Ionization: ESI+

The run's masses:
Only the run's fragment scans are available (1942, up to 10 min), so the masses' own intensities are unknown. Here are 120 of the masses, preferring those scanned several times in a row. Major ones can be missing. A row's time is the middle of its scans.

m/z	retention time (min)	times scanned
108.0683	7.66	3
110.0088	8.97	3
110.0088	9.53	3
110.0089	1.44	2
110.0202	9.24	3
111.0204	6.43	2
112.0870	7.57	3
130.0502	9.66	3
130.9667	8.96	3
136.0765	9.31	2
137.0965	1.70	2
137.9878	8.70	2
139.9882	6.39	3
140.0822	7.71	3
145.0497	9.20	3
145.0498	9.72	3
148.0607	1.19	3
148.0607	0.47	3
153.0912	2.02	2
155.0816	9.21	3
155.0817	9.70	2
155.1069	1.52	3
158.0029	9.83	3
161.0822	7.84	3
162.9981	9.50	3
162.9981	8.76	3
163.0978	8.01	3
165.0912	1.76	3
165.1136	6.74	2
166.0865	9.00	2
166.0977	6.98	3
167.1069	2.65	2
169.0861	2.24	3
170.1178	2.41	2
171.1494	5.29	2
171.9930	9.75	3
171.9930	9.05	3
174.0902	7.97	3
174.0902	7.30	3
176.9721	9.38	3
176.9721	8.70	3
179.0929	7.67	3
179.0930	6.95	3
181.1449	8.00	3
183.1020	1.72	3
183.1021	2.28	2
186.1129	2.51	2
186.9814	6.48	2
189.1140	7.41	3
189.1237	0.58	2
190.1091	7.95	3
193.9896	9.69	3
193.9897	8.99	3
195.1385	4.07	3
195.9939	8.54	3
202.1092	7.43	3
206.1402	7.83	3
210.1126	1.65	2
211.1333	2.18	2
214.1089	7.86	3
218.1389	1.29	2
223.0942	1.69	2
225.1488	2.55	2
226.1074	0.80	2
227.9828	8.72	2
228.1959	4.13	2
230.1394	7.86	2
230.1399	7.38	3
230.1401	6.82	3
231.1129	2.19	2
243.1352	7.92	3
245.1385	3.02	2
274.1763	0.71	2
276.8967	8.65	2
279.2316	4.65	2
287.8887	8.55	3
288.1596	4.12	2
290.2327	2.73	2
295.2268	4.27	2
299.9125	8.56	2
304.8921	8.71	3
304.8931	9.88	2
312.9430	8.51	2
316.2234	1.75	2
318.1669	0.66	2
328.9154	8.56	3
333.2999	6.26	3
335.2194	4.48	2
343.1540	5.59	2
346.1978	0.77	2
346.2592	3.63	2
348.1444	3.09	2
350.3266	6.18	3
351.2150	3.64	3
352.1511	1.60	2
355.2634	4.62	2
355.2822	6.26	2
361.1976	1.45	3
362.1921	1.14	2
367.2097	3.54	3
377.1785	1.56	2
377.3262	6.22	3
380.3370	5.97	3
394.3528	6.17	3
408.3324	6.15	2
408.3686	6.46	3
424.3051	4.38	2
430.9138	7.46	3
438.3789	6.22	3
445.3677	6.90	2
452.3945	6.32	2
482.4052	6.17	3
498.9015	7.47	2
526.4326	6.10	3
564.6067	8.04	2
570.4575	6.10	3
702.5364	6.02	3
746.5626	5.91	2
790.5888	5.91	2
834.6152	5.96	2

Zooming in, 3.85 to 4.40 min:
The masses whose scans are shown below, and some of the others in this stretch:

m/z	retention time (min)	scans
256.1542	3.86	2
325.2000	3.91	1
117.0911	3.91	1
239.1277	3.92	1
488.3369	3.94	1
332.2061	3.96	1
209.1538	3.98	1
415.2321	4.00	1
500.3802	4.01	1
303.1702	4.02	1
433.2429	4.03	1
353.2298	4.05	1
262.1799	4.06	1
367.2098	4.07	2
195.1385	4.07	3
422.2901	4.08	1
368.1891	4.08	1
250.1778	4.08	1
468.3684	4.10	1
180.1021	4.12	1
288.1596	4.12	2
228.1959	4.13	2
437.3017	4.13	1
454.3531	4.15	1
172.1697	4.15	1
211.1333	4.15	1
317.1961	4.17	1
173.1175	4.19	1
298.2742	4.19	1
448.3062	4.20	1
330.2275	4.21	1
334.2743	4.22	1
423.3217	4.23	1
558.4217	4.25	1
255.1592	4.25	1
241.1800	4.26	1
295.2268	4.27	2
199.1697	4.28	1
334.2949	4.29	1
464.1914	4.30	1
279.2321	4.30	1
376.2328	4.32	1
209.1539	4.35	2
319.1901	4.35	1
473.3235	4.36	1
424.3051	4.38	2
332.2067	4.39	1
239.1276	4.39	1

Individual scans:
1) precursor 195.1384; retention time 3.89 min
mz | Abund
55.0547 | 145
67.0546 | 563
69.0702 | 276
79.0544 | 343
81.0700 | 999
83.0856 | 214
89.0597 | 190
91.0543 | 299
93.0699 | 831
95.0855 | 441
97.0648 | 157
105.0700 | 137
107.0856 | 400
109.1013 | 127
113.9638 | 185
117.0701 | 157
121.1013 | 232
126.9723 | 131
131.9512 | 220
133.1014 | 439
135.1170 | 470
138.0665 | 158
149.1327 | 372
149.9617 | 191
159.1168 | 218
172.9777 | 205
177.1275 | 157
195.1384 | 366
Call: Composition C12H19O2+; not identified further.
Fragment ions:
- 195.1384 = precursor
- 177.1275 = C12H17O+ (loss of H2O)
- 159.1168 = C12H15+ (loss of 2 H2O)
- 149.1327 = C11H17+ (loss of CH2O2)
- 135.1170 = C10H15+ (loss of C2H4O2)
- 133.1014 = C10H13+ (loss of C2H6O2)
- 121.1013 = C9H13+ (loss of C3H6O2)
- 117.0701 = C9H9+
- 109.1013 = C8H13+ (loss of C4H6O2)
- 107.0856 = C8H11+ (loss of C4H8O2)
- 105.0700 = C8H9+ (loss of C4H10O2)
- 97.0648 = C6H9O+ (loss of C6H10O)
- 95.0855 = C7H11+ (loss of C5H8O2)
- 93.0699 = C7H9+ (loss of C5H10O2)
- 91.0543 = C7H7+ (loss of C5H12O2)
- 83.0856 = C6H11+ (loss of C6H8O2)
- 81.0700 = C6H9+ (loss of C6H10O2)
- 79.0544 = C6H7+ (loss of C6H12O2)
- 69.0702 = C5H9+ (loss of C7H10O2)
- 67.0546 = C5H7+ (loss of C7H12O2)
- 55.0547 = C4H7+ (loss of C8H12O2)

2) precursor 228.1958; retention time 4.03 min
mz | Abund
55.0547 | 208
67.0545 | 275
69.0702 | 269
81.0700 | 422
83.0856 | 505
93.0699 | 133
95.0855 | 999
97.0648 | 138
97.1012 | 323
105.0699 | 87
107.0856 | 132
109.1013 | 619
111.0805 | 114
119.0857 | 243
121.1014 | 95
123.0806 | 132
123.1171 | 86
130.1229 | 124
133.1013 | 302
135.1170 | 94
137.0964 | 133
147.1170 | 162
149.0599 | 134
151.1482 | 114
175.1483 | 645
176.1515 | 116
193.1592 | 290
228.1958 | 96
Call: Composition C13H26NO2+; not identified further. Class: Fatty Acyls.
Fragment ions:
- 228.1958 = precursor
- 193.1592 = C13H21O+ (loss of H2O + NH3)
- 175.1483 = C13H19+ (loss of 2 H2O + NH3)
- 151.1482 = C11H19+ (loss of C2H7NO2)
- 147.1170 = C11H15+
- 135.1170 = C10H15+
- 133.1013 = C10H13+
- 130.1229 = C7H16NO+ (loss of C6H10O)
- 123.1171 = C9H15+ (loss of C4H11NO2)
- 123.0806 = C8H11O+
- 121.1014 = C9H13+
- 119.0857 = C9H11+
- 111.0805 = C7H11O+ (loss of C6H15NO)
- 109.1013 = C8H13+ (loss of C5H13NO2)
- 107.0856 = C8H11+
- 105.0699 = C8H9+
- 97.1012 = C7H13+ (loss of C6H13NO2)
- 97.0648 = C6H9O+ (loss of C7H17NO)
- 95.0855 = C7H11+ (loss of C6H15NO2)
- 93.0699 = C7H9+
- 83.0856 = C6H11+ (loss of C7H15NO2)
- 81.0700 = C6H9+ (loss of C7H17NO2)
- 69.0702 = C5H9+ (loss of C8H17NO2)
- 67.0545 = C5H7+ (loss of C8H19NO2)
- 55.0547 = C4H7+ (loss of C9H19NO2)

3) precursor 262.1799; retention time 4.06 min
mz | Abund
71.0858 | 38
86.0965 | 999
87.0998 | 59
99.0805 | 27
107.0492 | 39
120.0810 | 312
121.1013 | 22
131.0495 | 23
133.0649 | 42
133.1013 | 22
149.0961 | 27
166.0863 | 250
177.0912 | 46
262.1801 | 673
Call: Ion C16H24NO2+, likely [M+H]+ of C16H23NO2; structure open.
Ranked candidates for C16H23NO2 [M+H]+:
- O=C(CCCCc1ccc(O)cc1)N1CCCCC1 (in silico), p=15%
- 5-(2-hydroxyphenyl)-1-piperidin-1-ylpentan-1-one, O=C(CCCCc1ccccc1O)N1CCCCC1, p=3%
- other, p=82%
Fragment ions:
- 262.1801 = precursor
- 177.0912 = C11H13O2+ (loss of C5H11N)
- 166.0863 = C9H12NO2+ (loss of C7H12)
- 133.0649 = C9H9O+ (loss of C7H15NO)
- 120.0810 = C8H10N+ (loss of C8H14O2)
- 86.0965 = C5H12N+ (loss of C11H12O2)

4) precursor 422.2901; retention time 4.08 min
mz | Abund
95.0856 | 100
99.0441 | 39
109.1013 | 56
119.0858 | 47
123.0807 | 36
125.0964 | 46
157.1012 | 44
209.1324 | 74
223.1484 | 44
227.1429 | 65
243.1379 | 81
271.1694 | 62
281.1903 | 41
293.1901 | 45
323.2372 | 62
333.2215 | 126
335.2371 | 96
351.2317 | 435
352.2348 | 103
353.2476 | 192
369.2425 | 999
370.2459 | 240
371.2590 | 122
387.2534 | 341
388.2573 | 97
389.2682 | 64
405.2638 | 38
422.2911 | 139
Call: Ion C24H40NO5+, likely [M+NH4]+ of C24H36O5; structure open.
Ranked candidates for C24H36O5 [M+NH4]+:
- 3a-7,12-diketo-cholanic-acid, CC(CCC(=O)O)C1CCC2C3C(=O)CC4CC(O)CCC4(C)C3CC(=O)C12C, p=15%
- 3alpha,12alpha-Dihydroxy-6-oxo-5beta-chol-7-en-24-oic Acid, CC(CCC(=O)O)C1CCC2C3=CC(=O)C4CC(O)CCC4(C)C3CC(O)C21C, p=6%
- 6,7-diketolithocholic acid, CC(CCC(=O)O)C1CCC2C3C(=O)C(=O)C4CC(O)CCC4(C)C3CCC12C, p=5%
- other, p=74%
Fragment ions:
- 422.2911 = precursor
- 387.2534 = C24H35O4+ (loss of H2O + NH3)
- 369.2425 = C24H33O3+ (loss of 2 H2O + NH3)
- 351.2317 = C24H31O2+
- 333.2215 = C24H29O+
- 323.2372 = C23H31O+
- 293.1901 = C21H25O+
- 227.1429 = C16H19O+
- 223.1484 = C17H19+
- 209.1324 = C16H17+
- 157.1012 = C12H13+
- 125.0964 = C8H13O+
- 119.0858 = C9H11+
- 109.1013 = C8H13+
- 95.0856 = C7H11+

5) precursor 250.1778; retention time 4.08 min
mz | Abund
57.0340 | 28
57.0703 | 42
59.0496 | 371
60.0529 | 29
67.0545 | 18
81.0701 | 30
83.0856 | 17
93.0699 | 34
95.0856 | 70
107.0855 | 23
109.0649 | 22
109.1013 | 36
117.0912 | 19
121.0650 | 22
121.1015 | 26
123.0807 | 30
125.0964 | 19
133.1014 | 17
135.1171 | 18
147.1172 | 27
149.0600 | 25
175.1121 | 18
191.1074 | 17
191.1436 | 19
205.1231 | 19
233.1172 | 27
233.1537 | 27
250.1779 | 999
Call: Tentatively 13-aminotridec-8-enoic acid, NCCCCC=CCCCCCCC(=O)O or a related isomer (C13H25NO2, [M+Na]+). Class: Fatty Acyls. This ion alone may not settle the call.
Fragment ions:
- 250.1779 = precursor
- 191.1436 = C13H19O+
- 147.1172 = C11H15+
- 135.1171 = C10H15+
- 133.1014 = C10H13+
- 125.0964 = C8H13O+ (loss of C5H12NNaO)
- 123.0807 = C8H11O+
- 121.1015 = C9H13+
- 121.0650 = C8H9O+
- 117.0912 = C6H13O2+ (loss of C7H12NNa)
- 109.1013 = C8H13+ (loss of C5H12NNaO2)
- 109.0649 = C7H9O+
- 107.0855 = C8H11+
- 95.0856 = C7H11+ (loss of C6H14NNaO2)
- 93.0699 = C7H9+
- 83.0856 = C6H11+ (loss of C7H14NNaO2)
- 81.0701 = C6H9+ (loss of C7H16NNaO2)
- 67.0545 = C5H7+ (loss of C8H18NNaO2)
- 59.0496 = C3H7O+ (loss of C10H18NNaO)
- 57.0703 = C4H9+ (loss of C9H16NNaO2)
- 57.0340 = C3H5O+ (loss of C10H20NNaO)

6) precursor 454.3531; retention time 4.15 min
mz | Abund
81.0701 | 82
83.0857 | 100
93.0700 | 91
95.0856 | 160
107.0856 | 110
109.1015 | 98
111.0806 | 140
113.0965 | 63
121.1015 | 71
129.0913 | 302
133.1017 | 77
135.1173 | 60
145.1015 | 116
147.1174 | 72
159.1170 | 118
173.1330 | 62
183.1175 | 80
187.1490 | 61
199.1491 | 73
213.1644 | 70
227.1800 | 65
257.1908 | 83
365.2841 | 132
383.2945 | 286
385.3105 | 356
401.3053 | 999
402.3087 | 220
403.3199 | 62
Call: Ion C26H48NO5+, likely [M+NH4]+ of C26H44O5; structure open.
Fragment ions:
- 401.3053 = C26H41O3+ (loss of 2 H2O + NH3)
- 383.2945 = C26H39O2+
- 365.2841 = C26H37O+
- 227.1800 = C17H23+
- 213.1644 = C16H21+
- 199.1491 = C15H19+
- 187.1490 = C14H19+
- 183.1175 = C14H15+
- 173.1330 = C13H17+
- 159.1170 = C12H15+
- 147.1174 = C11H15+
- 145.1015 = C11H13+
- 135.1173 = C10H15+
- 133.1017 = C10H13+
- 129.0913 = C7H13O2+
- 121.1015 = C9H13+
- 113.0965 = C7H13O+
- 111.0806 = C7H11O+
- 109.1015 = C8H13+
- 107.0856 = C8H11+
- 95.0856 = C7H11+
- 93.0700 = C7H9+
- 83.0857 = C6H11+
- 81.0701 = C6H9+

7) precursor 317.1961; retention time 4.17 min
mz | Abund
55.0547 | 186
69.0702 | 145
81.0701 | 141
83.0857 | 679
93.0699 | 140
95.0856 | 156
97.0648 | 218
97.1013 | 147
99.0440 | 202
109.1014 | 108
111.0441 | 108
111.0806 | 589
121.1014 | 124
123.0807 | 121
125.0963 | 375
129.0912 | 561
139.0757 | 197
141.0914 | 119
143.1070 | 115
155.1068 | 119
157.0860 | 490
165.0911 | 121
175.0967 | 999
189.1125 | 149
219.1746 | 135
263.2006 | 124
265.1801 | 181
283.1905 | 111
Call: Ion C16H29O6+, likely [M+H]+ of C16H28O6; structure open.
Fragment ions:
- 219.1746 = C15H23O+
- 189.1125 = C9H17O4+ (loss of C7H12O2)
- 175.0967 = C8H15O4+ (loss of C8H14O2)
- 165.0911 = C10H13O2+
- 157.0860 = C8H13O3+ (loss of C8H16O3)
- 155.1068 = C9H15O2+ (loss of C7H14O4)
- 143.1070 = C8H15O2+ (loss of C8H14O4)
- 141.0914 = C8H13O2+ (loss of C8H16O4)
- 139.0757 = C8H11O2+ (loss of C8H18O4)
- 129.0912 = C7H13O2+ (loss of C9H16O4)
- 125.0963 = C8H13O+ (loss of C8H16O5)
- 123.0807 = C8H11O+ (loss of C8H18O5)
- 121.1014 = C9H13+ (loss of C7H16O6)
- 111.0806 = C7H11O+
- 111.0441 = C6H7O2+
- 109.1014 = C8H13+
- 99.0440 = C5H7O2+
- 97.1013 = C7H13+
- 97.0648 = C6H9O+
- 95.0856 = C7H11+
- 93.0699 = C7H9+
- 83.0857 = C6H11+
- 81.0701 = C6H9+
- 69.0702 = C5H9+
- 55.0547 = C4H7+

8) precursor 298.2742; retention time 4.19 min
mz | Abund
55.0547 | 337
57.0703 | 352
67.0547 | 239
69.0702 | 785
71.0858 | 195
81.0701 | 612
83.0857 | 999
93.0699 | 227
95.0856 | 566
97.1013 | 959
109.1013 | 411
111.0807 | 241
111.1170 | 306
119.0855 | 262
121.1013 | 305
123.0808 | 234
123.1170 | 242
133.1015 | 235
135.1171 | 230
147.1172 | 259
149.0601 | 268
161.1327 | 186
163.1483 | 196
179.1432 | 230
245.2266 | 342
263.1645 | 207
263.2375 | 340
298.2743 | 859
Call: Composition C18H36NO2+; not identified further.
Fragment ions:
- 298.2743 = precursor
- 263.2375 = C18H31O+ (loss of H2O + NH3)
- 245.2266 = C18H29+ (loss of 2 H2O + NH3)
- 163.1483 = C12H19+
- 161.1327 = C12H17+
- 147.1172 = C11H15+
- 135.1171 = C10H15+
- 133.1015 = C10H13+
- 123.1170 = C9H15+ (loss of C9H21NO2)
- 123.0808 = C8H11O+
- 121.1013 = C9H13+
- 119.0855 = C9H11+
- 111.1170 = C8H15+ (loss of C10H21NO2)
- 111.0807 = C7H11O+ (loss of C11H25NO)
- 109.1013 = C8H13+ (loss of C10H23NO2)
- 97.1013 = C7H13+
- 95.0856 = C7H11+
- 93.0699 = C7H9+
- 83.0857 = C6H11+
- 81.0701 = C6H9+
- 71.0858 = C5H11+
- 69.0702 = C5H9+
- 67.0547 = C5H7+
- 57.0703 = C4H9+
- 55.0547 = C4H7+

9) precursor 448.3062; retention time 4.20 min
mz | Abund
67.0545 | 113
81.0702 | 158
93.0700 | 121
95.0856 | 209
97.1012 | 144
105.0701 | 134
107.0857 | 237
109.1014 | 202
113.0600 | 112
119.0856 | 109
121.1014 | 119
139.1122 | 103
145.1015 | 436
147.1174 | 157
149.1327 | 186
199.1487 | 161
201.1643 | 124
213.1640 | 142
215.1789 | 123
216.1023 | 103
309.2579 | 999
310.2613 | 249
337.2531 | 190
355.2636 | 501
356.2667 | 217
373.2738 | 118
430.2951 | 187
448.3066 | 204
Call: Composition C26H42NO5+; not identified further.
Fragment ions:
- 448.3066 = precursor
- 430.2951 = C26H40NO4+ (loss of H2O)
- 373.2738 = C24H37O3+ (loss of C2H5NO2)
- 355.2636 = C24H35O2+ (loss of C2H7NO3)
- 337.2531 = C24H33O+
- 309.2579 = C23H33+ (loss of C3H9NO5)
- 216.1023 = C13H14NO2+
- 215.1789 = C16H23+
- 213.1640 = C16H21+
- 201.1643 = C15H21+
- 199.1487 = C15H19+
- 149.1327 = C11H17+
- 147.1174 = C11H15+
- 145.1015 = C11H13+
- 139.1122 = C9H15O+
- 121.1014 = C9H13+
- 119.0856 = C9H11+
- 113.0600 = C6H9O2+
- 109.1014 = C8H13+
- 107.0857 = C8H11+
- 105.0701 = C8H9+
- 97.1012 = C7H13+
- 95.0856 = C7H11+
- 93.0700 = C7H9+
- 81.0702 = C6H9+
- 67.0545 = C5H7+

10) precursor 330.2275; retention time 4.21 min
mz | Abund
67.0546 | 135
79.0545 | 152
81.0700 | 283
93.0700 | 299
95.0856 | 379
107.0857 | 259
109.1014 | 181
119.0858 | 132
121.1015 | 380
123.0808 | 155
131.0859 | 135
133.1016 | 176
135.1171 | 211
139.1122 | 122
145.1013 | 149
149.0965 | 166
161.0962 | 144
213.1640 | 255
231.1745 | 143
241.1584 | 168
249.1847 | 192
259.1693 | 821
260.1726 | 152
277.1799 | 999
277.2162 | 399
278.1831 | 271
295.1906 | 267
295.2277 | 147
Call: Ion C17H32NO5+, likely [M+NH4]+ of C17H28O5; structure open.
Fragment ions:
- 295.1906 = C17H27O4+ (loss of H2O + NH3)
- 277.1799 = C17H25O3+ (loss of 2 H2O + NH3)
- 259.1693 = C17H23O2+
- 249.1847 = C16H25O2+
- 241.1584 = C17H21O+
- 231.1745 = C16H23O+
- 213.1640 = C16H21+
- 161.0962 = C11H13O+
- 149.0965 = C10H13O+
- 145.1013 = C11H13+
- 139.1122 = C9H15O+ (loss of C8H17NO4)
- 135.1171 = C10H15+ (loss of C7H17NO5)
- 133.1016 = C10H13+
- 131.0859 = C10H11+
- 123.0808 = C8H11O+
- 121.1015 = C9H13+
- 119.0858 = C9H11+
- 109.1014 = C8H13+
- 107.0857 = C8H11+
- 95.0856 = C7H11+
- 93.0700 = C7H9+
- 81.0700 = C6H9+
- 79.0545 = C6H7+
- 67.0546 = C5H7+

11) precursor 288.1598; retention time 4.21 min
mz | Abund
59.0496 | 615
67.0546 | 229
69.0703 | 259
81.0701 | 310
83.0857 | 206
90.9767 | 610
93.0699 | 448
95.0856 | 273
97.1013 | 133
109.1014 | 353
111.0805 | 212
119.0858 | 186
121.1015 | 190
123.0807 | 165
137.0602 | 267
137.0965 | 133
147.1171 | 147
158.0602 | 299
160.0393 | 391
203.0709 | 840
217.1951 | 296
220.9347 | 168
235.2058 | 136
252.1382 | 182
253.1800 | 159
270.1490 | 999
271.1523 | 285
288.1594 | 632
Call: Ion C17H22NO3+, likely [M+H]+ of C17H21NO3; structure open.
Ranked candidates for C17H21NO3 [M+H]+:
- 3-hydroxy-3-(6-oxaspiro[4.5]decan-9-yl)-1H-indol-2-one, O=C1Nc2ccccc2C1(O)C1CCOC2(CCCC2)C1, p=10%
- other, p=90%
Fragment ions:
- 288.1594 = precursor
- 270.1490 = C17H20NO2+ (loss of H2O)
- 252.1382 = C17H18NO+ (loss of 2 H2O)
- 203.0709 = C12H11O3+ (loss of C5H11N)
- 160.0393 = C9H6NO2+ (loss of C8H16O)
- 158.0602 = C10H8NO+ (loss of C7H14O2)
- 147.1171 = C11H15+ (loss of C6H7NO3)
- 137.0965 = C9H13O+ (loss of C8H9NO2)
- 137.0602 = C8H9O2+ (loss of C9H13NO)
- 123.0807 = C8H11O+ (loss of C9H11NO2)
- 121.1015 = C9H13+ (loss of C8H9NO3)
- 119.0858 = C9H11+ (loss of C8H11NO3)
- 111.0805 = C7H11O+ (loss of C10H11NO2)
- 109.1014 = C8H13+ (loss of C9H9NO3)
- 97.1013 = C7H13+ (loss of C10H9NO3)
- 95.0856 = C7H11+ (loss of C10H11NO3)
- 93.0699 = C7H9+ (loss of C10H13NO3)
- 83.0857 = C6H11+
- 81.0701 = C6H9+
- 69.0703 = C5H9+
- 67.0546 = C5H7+
- 59.0496 = C3H7O+

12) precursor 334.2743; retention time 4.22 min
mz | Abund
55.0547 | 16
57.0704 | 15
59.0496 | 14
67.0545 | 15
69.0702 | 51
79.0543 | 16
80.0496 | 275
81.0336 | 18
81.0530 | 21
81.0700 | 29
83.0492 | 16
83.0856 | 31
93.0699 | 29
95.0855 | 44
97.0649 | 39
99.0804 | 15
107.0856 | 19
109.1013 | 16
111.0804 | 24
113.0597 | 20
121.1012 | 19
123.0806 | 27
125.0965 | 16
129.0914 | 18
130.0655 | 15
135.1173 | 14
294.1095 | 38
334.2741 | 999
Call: Ion C21H36NO2+, likely [M]+ of C21H36NO2; structure open.
Ranked candidates for C21H36NO2 [M]+:
- 16-pyridin-1-ium-1-ylhexadecanoic acid, O=C(O)CCCCCCCCCCCCCCC[n+]1ccccc1, p=31%
- other, p=69%
Fragment ions:
- 334.2741 = precursor
- 135.1173 = C10H15+ (loss of C11H21NO2)
- 130.0655 = C9H8N+
- 129.0914 = C7H13O2+
- 125.0965 = C8H13O+
- 123.0806 = C8H11O+
- 121.1012 = C9H13+
- 113.0597 = C6H9O2+
- 111.0804 = C7H11O+
- 109.1013 = C8H13+
- 107.0856 = C8H11+
- 99.0804 = C6H11O+
- 97.0649 = C6H9O+
- 95.0855 = C7H11+
- 93.0699 = C7H9+
- 83.0856 = C6H11+
- 83.0492 = C5H7O+
- 81.0700 = C6H9+
- 81.0336 = C5H5O+
- 80.0496 = C5H6N+
- 79.0543 = C6H7+
- 69.0702 = C5H9+
- 67.0545 = C5H7+
- 59.0496 = C3H7O+
- 57.0704 = C4H9+
- 55.0547 = C4H7+

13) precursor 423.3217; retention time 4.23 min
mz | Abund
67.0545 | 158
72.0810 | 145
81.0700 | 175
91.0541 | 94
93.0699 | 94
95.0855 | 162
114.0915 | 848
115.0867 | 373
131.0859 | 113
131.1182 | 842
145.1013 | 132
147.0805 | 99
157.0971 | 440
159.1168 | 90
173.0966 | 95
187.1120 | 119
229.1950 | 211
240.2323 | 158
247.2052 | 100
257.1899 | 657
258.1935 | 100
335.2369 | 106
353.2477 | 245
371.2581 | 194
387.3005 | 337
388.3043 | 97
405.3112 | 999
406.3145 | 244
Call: Ion C24H43N2O4+, likely [M+H]+ of C24H42N2O4; structure open.
Fragment ions:
- 405.3112 = C24H41N2O3+ (loss of H2O)
- 387.3005 = C24H39N2O2+ (loss of 2 H2O)
- 247.2052 = C17H27O+ (loss of C7H16N2O3)
- 240.2323 = C15H30NO+ (loss of C9H13NO3)
- 229.1950 = C17H25+ (loss of C7H18N2O4)
- 187.1120 = C13H15O+
- 173.0966 = C12H13O+
- 159.1168 = C12H15+
- 157.0971 = C7H13N2O2+
- 147.0805 = C10H11O+
- 145.1013 = C11H13+
- 131.1182 = C6H15N2O+
- 131.0859 = C10H11+
- 115.0867 = C5H11N2O+
- 114.0915 = C6H12NO+
- 95.0855 = C7H11+
- 93.0699 = C7H9+
- 91.0541 = C7H7+
- 81.0700 = C6H9+
- 72.0810 = C4H10N+
- 67.0545 = C5H7+

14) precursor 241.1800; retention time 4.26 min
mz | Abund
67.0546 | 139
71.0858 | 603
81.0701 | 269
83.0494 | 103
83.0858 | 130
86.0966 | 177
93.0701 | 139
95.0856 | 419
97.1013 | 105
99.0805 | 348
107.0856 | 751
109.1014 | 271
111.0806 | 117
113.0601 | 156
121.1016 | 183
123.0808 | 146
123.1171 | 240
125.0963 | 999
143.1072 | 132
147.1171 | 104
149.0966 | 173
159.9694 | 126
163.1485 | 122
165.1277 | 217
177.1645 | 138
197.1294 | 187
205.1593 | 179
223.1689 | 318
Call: Precursor loses H2O to 223.1689, 2 H2O to 205.1593, CH2O2 + H2O to 177.1645. Fragments with one fitting formula: 165.1277 C11H17O+, 163.1485 C12H19+, 143.1072 C8H15O2+, 125.0963 C8H13O+, 123.1171 C9H15+, 123.0808 C8H11O+, 121.1016 C9H13+, 113.0601 C6H9O2+, 111.0806 C7H11O+, 109.1014 C8H13+, 107.0856 C8H11+, 99.0805 C6H11O+, 97.1013 C7H13+, 95.0856 C7H11+, 93.0701 C7H9+, 83.0858 C6H11+, 83.0494 C5H7O+, 81.0701 C6H9+, 71.0858 C5H11+, 67.0546 C5H7+.

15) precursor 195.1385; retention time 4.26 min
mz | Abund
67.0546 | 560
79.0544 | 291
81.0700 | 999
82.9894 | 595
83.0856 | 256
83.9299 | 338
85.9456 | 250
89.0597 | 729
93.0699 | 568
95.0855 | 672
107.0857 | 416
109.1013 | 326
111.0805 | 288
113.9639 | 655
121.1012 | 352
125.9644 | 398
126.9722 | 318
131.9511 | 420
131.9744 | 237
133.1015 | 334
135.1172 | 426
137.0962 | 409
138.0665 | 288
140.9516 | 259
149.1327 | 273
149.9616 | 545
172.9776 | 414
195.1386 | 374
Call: Composition C12H19O2+; not identified further.
Fragment ions:
- 195.1386 = precursor
- 149.1327 = C11H17+ (loss of CH2O2)
- 137.0962 = C9H13O+ (loss of C3H6O)
- 135.1172 = C10H15+ (loss of C2H4O2)
- 133.1015 = C10H13+ (loss of C2H6O2)
- 121.1012 = C9H13+ (loss of C3H6O2)
- 111.0805 = C7H11O+ (loss of C5H8O)
- 109.1013 = C8H13+ (loss of C4H6O2)
- 107.0857 = C8H11+ (loss of C4H8O2)
- 95.0855 = C7H11+ (loss of C5H8O2)
- 93.0699 = C7H9+ (loss of C5H10O2)
- 83.0856 = C6H11+ (loss of C6H8O2)
- 81.0700 = C6H9+ (loss of C6H10O2)
- 79.0544 = C6H7+ (loss of C6H12O2)
- 67.0546 = C5H7+ (loss of C7H12O2)

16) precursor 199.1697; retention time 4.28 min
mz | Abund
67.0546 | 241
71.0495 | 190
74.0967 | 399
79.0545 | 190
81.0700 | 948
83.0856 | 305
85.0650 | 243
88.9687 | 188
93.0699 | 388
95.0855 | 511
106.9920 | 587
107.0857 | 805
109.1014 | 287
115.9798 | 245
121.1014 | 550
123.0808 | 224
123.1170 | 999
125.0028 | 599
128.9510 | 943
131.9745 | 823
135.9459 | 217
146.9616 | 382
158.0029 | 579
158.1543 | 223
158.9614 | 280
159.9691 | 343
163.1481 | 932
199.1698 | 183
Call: Ion C12H23O2+, likely [M+H]+ of C12H22O2; structure open.
Fragment ions:
- 199.1698 = precursor
- 163.1481 = C12H19+ (loss of 2 H2O)
- 123.1170 = C9H15+ (loss of C3H8O2)
- 121.1014 = C9H13+
- 109.1014 = C8H13+ (loss of C4H10O2)
- 107.0857 = C8H11+
- 95.0855 = C7H11+ (loss of C5H12O2)
- 93.0699 = C7H9+
- 85.0650 = C5H9O+ (loss of C7H14O)
- 83.0856 = C6H11+ (loss of C6H12O2)
- 81.0700 = C6H9+ (loss of C6H14O2)
- 79.0545 = C6H7+
- 71.0495 = C4H7O+ (loss of C8H16O)
- 67.0546 = C5H7+ (loss of C7H16O2)

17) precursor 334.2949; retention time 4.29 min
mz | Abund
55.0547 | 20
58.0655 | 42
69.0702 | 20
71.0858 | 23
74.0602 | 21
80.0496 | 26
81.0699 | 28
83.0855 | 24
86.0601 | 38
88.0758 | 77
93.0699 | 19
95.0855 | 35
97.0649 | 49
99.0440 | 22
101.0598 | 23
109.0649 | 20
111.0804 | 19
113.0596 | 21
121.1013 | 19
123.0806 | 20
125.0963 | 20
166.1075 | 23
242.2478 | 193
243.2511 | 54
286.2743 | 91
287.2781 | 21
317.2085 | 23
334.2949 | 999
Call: Ion formula probably C18H40NO4+.
Fragment ions:
- 334.2949 = precursor
- 286.2743 = C17H36NO2+ (loss of CH4O2)
- 242.2478 = C15H32NO+ (loss of C3H8O3)
- 166.1075 = C6H16NO4+ (loss of C12H24)
- 125.0963 = C8H13O+
- 123.0806 = C8H11O+
- 121.1013 = C9H13+
- 113.0596 = C6H9O2+
- 111.0804 = C7H11O+
- 109.0649 = C7H9O+
- 101.0598 = C5H9O2+
- 99.0440 = C5H7O2+
- 97.0649 = C6H9O+
- 95.0855 = C7H11+
- 93.0699 = C7H9+
- 88.0758 = C4H10NO+
- 86.0601 = C4H8NO+
- 83.0855 = C6H11+
- 81.0699 = C6H9+
- 80.0496 = C5H6N+
- 74.0602 = C3H8NO+
- 71.0858 = C5H11+
- 69.0702 = C5H9+
- 58.0655 = C3H8N+
- 55.0547 = C4H7+

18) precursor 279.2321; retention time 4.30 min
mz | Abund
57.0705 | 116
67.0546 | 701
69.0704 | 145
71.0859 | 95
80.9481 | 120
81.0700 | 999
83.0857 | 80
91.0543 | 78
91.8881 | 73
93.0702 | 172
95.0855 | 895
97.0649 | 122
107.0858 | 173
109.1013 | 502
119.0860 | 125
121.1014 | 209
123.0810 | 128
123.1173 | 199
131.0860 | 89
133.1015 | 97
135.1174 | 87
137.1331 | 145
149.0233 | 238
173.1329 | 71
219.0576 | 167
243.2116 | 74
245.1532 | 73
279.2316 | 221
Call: Composition C18H31O2+; not identified further. Class: Fatty Acyls.
Fragment ions:
- 279.2316 = precursor
- 243.2116 = C18H27+ (loss of 2 H2O)
- 137.1331 = C10H17+ (loss of C8H14O2)
- 135.1174 = C10H15+ (loss of C8H16O2)
- 133.1015 = C10H13+ (loss of C8H18O2)
- 131.0860 = C10H11+
- 123.1173 = C9H15+ (loss of C9H16O2)
- 123.0810 = C8H11O+ (loss of C10H20O)
- 121.1014 = C9H13+ (loss of C9H18O2)
- 119.0860 = C9H11+ (loss of C9H20O2)
- 109.1013 = C8H13+ (loss of C10H18O2)
- 107.0858 = C8H11+ (loss of C10H20O2)
- 97.0649 = C6H9O+ (loss of C12H22O)
- 95.0855 = C7H11+ (loss of C11H20O2)
- 93.0702 = C7H9+ (loss of C11H22O2)
- 91.0543 = C7H7+ (loss of C11H24O2)
- 83.0857 = C6H11+ (loss of C12H20O2)
- 81.0700 = C6H9+ (loss of C12H22O2)
- 71.0859 = C5H11+
- 69.0704 = C5H9+
- 67.0546 = C5H7+
- 57.0705 = C4H9+

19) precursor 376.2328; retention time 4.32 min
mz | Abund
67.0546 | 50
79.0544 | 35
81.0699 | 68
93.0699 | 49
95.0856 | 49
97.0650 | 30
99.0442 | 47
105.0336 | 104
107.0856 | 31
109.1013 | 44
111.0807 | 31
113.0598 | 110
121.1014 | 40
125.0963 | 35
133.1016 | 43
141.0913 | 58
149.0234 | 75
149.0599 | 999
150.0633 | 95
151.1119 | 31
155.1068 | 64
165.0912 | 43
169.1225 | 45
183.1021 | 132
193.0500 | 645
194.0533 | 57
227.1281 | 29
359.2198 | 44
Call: Fragments with one fitting formula: 155.1068 C9H15O2+, 141.0913 C8H13O2+, 113.0598 C6H9O2+, 81.0699 C6H9+.

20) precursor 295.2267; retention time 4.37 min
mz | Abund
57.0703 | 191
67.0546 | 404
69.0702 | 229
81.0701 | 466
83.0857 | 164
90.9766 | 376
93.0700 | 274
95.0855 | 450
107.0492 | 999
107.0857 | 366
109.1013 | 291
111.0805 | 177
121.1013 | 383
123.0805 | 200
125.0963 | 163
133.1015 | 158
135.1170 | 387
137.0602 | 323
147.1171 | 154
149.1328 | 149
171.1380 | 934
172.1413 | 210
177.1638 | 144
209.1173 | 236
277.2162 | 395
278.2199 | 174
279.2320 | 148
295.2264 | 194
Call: Composition C18H31O3+; not identified further.
Fragment ions:
- 295.2264 = precursor
- 277.2162 = C18H29O2+ (loss of H2O)
- 209.1173 = C12H17O3+ (loss of C6H14)
- 177.1638 = C13H21+ (loss of C5H10O3)
- 171.1380 = C10H19O2+ (loss of C8H12O)
- 149.1328 = C11H17+ (loss of C7H14O3)
- 147.1171 = C11H15+ (loss of C7H16O3)
- 137.0602 = C8H9O2+ (loss of C10H22O)
- 135.1170 = C10H15+ (loss of C8H16O3)
- 133.1015 = C10H13+ (loss of C8H18O3)
- 125.0963 = C8H13O+ (loss of C10H18O2)
- 123.0805 = C8H11O+ (loss of C10H20O2)
- 121.1013 = C9H13+ (loss of C9H18O3)
- 111.0805 = C7H11O+ (loss of C11H20O2)
- 109.1013 = C8H13+ (loss of C10H18O3)
- 107.0857 = C8H11+ (loss of C10H20O3)
- 107.0492 = C7H7O+ (loss of C11H24O2)
- 95.0855 = C7H11+
- 93.0700 = C7H9+
- 83.0857 = C6H11+
- 81.0701 = C6H9+
- 69.0702 = C5H9+
- 67.0546 = C5H7+
- 57.0703 = C4H9+

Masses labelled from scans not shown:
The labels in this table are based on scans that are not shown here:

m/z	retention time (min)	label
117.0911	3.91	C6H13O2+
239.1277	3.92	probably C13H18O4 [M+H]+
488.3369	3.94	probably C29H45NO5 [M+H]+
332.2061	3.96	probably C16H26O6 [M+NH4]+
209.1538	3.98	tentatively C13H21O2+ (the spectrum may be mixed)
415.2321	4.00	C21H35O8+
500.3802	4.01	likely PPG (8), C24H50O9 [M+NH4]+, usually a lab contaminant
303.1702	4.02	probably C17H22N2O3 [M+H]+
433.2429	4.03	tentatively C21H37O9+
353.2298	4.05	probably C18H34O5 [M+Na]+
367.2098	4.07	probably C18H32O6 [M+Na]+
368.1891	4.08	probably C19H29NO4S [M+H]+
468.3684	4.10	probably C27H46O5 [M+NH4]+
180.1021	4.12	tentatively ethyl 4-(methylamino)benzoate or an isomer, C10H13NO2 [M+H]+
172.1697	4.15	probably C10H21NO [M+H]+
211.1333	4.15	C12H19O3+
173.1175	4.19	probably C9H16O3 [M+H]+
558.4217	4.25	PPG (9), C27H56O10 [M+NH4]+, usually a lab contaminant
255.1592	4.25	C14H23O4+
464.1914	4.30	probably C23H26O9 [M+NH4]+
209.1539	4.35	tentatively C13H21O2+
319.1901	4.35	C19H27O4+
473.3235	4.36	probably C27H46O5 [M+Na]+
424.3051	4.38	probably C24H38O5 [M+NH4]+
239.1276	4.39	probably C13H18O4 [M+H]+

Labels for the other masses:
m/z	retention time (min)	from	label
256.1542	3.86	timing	probably [M+NH4]+ of the molecule that gives 239.1277 (C13H18O4)
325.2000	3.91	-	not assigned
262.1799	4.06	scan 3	probably C16H23NO2 [M+H]+
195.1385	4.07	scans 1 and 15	C12H19O2+
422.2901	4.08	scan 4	probably C24H36O5 [M+NH4]+
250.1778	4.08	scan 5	tentatively 13-aminotridec-8-enoic acid or an isomer, C13H25NO2 [M+Na]+
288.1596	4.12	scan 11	probably C17H21NO3 [M+H]+
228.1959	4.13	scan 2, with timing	probably [M+H]+ of the molecule that gives 250.1778 (tentatively 13-aminotridec-8-enoic acid or an isomer)
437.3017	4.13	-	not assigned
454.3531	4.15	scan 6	probably C26H44O5 [M+NH4]+
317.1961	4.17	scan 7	probably C16H28O6 [M+H]+
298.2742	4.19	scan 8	C18H36NO2+
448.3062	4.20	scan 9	C26H42NO5+
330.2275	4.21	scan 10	probably C17H28O5 [M+NH4]+
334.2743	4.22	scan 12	probably C21H36NO2 [M]+
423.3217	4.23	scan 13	probably C24H42N2O4 [M+H]+
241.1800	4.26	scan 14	not assigned
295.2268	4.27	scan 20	C18H31O3+
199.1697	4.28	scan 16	probably C12H22O2 [M+H]+
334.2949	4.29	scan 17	tentatively C18H40NO4+
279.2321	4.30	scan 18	C18H31O2+
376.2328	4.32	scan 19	not assigned
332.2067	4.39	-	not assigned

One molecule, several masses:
- At 3.92 min, 2 masses probably come from one molecule, C13H18O4: 239.1277 [M+H]+ and 256.1542 [M+NH4]+.
- At 4.08 min, 2 masses probably come from one molecule, tentatively 13-aminotridec-8-enoic acid or an isomer (C13H25NO2): 250.1778 [M+Na]+ and 228.1959 [M+H]+.